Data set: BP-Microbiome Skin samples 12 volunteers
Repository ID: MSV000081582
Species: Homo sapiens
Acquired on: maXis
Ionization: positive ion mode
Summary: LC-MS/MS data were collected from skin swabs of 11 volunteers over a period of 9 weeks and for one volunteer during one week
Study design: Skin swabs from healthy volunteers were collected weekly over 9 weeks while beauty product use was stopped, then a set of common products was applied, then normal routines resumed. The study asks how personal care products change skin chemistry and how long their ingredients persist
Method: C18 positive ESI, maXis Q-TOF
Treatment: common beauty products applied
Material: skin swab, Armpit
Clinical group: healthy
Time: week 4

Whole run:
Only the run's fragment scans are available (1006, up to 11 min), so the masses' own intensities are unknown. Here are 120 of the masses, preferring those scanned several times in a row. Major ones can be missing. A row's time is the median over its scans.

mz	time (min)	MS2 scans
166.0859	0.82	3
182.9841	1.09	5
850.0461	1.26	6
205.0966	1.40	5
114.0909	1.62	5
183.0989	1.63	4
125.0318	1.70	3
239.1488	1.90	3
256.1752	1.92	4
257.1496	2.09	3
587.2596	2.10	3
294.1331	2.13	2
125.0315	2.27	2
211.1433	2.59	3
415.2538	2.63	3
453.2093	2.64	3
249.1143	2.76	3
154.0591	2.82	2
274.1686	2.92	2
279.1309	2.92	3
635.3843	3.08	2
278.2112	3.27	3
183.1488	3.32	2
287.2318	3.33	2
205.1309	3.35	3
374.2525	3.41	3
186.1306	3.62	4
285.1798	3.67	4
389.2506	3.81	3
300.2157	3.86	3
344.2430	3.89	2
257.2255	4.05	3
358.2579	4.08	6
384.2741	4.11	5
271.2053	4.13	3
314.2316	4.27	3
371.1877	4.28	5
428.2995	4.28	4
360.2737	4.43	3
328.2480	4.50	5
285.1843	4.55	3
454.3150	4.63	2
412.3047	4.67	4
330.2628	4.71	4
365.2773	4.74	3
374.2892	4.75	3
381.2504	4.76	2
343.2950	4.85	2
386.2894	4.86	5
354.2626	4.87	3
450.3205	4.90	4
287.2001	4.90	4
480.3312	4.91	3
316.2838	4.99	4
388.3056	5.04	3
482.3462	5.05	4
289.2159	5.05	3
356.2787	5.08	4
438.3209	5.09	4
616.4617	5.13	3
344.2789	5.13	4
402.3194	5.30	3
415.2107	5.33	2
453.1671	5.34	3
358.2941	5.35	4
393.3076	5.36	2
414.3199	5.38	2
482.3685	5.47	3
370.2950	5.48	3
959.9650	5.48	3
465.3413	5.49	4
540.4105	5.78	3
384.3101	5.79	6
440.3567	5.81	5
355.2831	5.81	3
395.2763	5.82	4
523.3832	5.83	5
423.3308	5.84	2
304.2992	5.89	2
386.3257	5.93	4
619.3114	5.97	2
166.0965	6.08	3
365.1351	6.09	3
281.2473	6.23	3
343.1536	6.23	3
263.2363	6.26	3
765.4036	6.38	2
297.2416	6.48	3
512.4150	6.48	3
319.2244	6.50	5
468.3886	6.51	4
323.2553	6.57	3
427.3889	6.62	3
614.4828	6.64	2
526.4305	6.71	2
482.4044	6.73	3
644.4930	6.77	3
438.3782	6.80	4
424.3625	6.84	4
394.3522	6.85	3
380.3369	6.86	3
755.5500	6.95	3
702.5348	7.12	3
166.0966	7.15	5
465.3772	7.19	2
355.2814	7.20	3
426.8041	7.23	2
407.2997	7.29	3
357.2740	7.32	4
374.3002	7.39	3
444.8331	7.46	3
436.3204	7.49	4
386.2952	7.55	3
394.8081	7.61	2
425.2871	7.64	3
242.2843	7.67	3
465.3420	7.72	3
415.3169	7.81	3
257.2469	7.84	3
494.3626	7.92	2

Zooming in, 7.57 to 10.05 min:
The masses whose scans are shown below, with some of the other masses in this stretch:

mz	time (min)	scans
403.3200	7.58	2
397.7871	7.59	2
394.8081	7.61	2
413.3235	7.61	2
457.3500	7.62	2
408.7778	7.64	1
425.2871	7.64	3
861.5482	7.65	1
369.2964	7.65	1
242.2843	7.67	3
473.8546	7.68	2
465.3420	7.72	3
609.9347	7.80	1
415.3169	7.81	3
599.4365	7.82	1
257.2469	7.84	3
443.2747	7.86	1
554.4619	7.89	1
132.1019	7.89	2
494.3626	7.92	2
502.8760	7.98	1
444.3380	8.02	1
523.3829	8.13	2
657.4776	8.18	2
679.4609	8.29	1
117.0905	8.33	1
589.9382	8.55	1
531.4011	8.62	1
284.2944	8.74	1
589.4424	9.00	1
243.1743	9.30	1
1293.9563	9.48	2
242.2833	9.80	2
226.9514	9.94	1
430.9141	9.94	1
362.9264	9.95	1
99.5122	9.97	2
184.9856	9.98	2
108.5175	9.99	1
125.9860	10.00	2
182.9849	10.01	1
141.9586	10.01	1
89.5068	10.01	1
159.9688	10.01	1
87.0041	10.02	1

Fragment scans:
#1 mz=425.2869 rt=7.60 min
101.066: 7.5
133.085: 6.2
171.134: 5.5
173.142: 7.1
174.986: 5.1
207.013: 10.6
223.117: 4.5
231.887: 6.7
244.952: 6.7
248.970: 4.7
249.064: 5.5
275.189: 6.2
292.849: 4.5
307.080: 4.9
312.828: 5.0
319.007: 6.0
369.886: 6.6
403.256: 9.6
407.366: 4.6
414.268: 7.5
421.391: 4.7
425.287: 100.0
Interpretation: Best ion formula, uncertain: C22H42NaO6+. This ion alone may not settle the call.

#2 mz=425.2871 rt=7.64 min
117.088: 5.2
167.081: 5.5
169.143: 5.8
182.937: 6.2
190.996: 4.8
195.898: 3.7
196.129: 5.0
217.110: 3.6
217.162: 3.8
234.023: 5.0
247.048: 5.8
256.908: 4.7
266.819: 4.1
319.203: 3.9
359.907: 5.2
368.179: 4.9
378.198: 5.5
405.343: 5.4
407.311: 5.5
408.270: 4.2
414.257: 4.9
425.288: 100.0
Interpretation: Best ion formula, uncertain: C22H42NaO6+. This ion alone may not settle the call.

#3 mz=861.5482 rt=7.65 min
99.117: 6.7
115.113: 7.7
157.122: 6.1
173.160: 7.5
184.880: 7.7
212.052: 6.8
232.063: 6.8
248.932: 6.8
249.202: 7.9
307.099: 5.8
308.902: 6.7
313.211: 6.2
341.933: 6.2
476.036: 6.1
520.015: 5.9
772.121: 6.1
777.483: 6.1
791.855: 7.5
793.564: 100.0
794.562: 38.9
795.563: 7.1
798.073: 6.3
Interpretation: Low-mass fragments fit 115.113 C7H15O+, 99.117 C7H15+.

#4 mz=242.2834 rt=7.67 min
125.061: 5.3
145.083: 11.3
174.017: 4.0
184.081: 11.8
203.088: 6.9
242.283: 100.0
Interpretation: Best ion formula, uncertain: C16H36N+.

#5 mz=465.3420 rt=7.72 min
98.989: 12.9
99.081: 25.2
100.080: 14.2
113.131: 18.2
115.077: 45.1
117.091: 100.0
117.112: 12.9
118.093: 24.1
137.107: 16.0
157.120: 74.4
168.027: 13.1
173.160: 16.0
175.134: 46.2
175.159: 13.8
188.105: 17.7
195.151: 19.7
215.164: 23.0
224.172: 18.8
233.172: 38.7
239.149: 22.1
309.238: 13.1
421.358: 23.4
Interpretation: Best ion formula, uncertain: C24H49O8+. This scan alone may not settle the call.

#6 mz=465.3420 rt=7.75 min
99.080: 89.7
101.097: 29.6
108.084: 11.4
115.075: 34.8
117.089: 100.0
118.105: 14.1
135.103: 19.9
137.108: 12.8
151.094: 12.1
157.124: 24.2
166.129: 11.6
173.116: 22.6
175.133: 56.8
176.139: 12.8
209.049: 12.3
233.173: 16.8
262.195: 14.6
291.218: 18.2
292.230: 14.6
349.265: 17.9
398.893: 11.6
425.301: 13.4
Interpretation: Best ion formula, uncertain: C24H49O8+. Much of the strong signal is not assigned to this ion.

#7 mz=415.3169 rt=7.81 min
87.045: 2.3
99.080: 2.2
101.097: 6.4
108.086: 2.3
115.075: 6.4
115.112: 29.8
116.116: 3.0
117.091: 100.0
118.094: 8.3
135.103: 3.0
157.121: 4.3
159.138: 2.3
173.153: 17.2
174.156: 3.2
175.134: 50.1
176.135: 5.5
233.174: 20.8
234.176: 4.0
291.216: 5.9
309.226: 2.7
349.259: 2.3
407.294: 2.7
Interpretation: Low-mass fragments fit 101.097 C6H13O+. Candidate ion formulas, none certain: C22H43N2O5+ 0.49.

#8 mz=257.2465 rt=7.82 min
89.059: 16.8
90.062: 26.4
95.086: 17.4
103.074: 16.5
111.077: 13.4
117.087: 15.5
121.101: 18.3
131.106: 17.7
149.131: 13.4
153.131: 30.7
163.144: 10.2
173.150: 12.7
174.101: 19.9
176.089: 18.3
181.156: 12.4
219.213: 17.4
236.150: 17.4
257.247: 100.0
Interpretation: Likely formula C16H32O2 ([M+H]+, ion C16H33O2+).

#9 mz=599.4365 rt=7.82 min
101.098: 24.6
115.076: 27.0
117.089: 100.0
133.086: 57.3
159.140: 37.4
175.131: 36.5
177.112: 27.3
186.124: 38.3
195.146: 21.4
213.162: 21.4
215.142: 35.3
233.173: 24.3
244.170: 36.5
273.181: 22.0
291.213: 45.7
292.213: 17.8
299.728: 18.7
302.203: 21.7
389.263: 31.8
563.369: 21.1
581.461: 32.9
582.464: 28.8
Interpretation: Best ion formula, uncertain: C30H63O11+. Much of the strong signal is not assigned to this ion.

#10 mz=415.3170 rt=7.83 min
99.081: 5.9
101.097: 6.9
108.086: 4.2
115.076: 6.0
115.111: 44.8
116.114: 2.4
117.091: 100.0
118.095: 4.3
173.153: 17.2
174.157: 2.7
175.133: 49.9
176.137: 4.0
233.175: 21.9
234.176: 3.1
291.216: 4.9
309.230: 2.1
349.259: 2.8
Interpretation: Candidate ion formulas, none certain: C22H43N2O5+ 0.37.

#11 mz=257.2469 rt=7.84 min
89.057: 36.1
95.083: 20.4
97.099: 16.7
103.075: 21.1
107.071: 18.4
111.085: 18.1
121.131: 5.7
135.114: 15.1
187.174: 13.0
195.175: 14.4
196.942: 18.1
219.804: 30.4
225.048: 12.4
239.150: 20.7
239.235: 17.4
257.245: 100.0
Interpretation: Likely formula C16H32O2 ([M+H]+, ion C16H33O2+). Much of the strong signal is not assigned to this ion.

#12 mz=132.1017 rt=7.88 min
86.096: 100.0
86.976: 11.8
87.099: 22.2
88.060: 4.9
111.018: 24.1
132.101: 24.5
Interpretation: Tentatively Leucine, CC(C)CC(N)C(=O)O or a related isomer (C6H13NO2, [M+H]+). This scan alone may not settle the call. Estimated probability 0.59.
Peaks:
- m/z 86.096 C5H12N+ (loss of CH2O2)
- m/z 132.101 precursor

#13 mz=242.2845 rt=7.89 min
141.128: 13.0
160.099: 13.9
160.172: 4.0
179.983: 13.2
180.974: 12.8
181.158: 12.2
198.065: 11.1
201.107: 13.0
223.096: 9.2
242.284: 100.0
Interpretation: Best ion formula, uncertain: C16H36N+.

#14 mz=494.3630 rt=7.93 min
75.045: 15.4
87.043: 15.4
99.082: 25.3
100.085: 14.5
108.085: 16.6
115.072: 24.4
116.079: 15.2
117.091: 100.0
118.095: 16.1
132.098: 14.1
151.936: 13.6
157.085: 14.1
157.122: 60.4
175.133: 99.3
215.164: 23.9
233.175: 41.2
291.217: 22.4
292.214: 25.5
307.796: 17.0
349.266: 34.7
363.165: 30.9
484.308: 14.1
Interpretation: Low-mass fragments fit 100.085 C4H10N3+, 87.043 C4H7O2+, 75.045 C3H7O2+.

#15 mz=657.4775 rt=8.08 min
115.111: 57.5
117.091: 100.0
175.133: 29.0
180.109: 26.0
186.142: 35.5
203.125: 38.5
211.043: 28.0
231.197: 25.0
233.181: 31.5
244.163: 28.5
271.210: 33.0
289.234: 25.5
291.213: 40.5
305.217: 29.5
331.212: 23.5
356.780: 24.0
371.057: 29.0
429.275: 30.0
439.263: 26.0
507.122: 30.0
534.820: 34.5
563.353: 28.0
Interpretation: Best ion formula, uncertain: C33H69O12+. The call may need more than this one scan. Much of the strong signal is not assigned to this ion.

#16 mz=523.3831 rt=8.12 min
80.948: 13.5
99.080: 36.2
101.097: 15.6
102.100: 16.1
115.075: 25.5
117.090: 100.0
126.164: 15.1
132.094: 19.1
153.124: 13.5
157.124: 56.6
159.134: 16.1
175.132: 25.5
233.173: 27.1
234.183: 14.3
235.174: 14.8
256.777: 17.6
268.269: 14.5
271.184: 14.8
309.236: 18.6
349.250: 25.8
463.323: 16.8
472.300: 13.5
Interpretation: [M+H-H2O]+ of C27H56O10; best candidate, uncertain: PPG (9), CC(O)COC(C)COC(C)COC(C)COC(C)COC(C)COC(C)COC(C)COC(C)CO.

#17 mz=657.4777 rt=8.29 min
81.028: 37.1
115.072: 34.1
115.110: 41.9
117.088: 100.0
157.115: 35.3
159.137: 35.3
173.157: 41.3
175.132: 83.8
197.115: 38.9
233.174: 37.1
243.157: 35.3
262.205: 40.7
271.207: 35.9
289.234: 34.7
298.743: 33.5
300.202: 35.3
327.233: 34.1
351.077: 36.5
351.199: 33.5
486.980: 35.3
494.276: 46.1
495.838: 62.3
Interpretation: Best ion formula, uncertain: C33H69O12+. The call may need more than this one scan. Much of the strong signal is not assigned to this ion.

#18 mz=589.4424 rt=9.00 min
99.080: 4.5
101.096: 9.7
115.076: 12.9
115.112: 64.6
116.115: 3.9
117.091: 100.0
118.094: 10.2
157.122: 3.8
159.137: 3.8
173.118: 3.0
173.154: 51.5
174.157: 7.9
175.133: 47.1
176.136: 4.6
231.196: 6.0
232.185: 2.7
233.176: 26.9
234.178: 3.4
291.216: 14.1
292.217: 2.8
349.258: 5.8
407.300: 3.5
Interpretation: Candidate ion formulas, none certain: C31H61N2O8+ 0.23; C36H61O6+ 0.12.

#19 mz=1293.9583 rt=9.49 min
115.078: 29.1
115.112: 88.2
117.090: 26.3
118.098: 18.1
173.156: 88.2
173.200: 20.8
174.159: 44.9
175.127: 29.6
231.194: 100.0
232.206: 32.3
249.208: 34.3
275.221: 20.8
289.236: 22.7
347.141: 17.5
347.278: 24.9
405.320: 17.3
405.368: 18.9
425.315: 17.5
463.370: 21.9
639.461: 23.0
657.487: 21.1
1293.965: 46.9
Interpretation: Low-mass fragments fit 174.159 C8H20N3O+, 173.200 C10H25N2+, 118.098 C4H12N3O+.

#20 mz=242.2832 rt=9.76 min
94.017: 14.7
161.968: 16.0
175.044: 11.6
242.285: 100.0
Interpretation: Best ion formula, uncertain: C16H36N+.

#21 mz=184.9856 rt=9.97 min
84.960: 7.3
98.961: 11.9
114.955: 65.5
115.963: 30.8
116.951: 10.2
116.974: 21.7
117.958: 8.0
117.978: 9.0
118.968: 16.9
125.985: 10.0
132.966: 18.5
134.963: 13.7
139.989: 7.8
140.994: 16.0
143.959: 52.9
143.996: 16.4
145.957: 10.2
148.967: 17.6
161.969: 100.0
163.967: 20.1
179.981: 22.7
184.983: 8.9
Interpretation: Likely inorganic or metal-containing ion. Estimated probability 0.80.

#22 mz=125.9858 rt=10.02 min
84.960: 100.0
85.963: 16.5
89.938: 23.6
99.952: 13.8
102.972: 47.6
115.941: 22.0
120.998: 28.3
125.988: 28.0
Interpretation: Likely inorganic or metal-containing ion. Estimated probability 0.80.

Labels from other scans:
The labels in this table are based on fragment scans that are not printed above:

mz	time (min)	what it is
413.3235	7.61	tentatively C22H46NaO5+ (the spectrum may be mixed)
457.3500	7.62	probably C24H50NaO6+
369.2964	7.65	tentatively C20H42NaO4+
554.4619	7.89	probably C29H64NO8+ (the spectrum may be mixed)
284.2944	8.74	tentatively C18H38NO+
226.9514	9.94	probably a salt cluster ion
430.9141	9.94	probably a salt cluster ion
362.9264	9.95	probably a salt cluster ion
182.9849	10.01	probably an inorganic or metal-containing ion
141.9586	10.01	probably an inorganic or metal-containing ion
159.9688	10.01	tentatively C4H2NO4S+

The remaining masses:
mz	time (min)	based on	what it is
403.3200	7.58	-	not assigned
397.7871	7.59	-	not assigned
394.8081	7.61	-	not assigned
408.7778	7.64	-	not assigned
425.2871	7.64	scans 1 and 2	tentatively C22H42NaO6+
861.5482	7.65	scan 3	not assigned
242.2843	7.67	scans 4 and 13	tentatively C16H36N+
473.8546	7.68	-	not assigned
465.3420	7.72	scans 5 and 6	tentatively C24H49O8+
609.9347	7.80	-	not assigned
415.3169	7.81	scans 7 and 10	not assigned
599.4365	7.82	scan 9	tentatively C30H63O11+ (the spectrum may be mixed)
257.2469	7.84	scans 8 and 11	probably C16H32O2 [M+H]+
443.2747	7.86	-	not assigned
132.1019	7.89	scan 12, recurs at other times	tentatively Leucine or an isomer, C6H13NO2 [M+H]+ (perhaps background, or a peak's tail)
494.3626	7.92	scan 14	not assigned
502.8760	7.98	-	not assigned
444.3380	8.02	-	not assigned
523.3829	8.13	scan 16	tentatively PPG (9), C27H56O10 [M+H-H2O]+, usually a lab contaminant
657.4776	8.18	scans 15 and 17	tentatively C33H69O12+ (the spectrum may be mixed)
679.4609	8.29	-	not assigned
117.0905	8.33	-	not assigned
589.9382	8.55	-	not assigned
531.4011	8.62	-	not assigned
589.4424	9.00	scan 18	not assigned
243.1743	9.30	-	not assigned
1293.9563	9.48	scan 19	not assigned
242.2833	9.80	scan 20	tentatively C16H36N+
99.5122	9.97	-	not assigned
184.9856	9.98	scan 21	probably an inorganic or metal-containing ion
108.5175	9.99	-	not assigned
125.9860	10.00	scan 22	probably an inorganic or metal-containing ion
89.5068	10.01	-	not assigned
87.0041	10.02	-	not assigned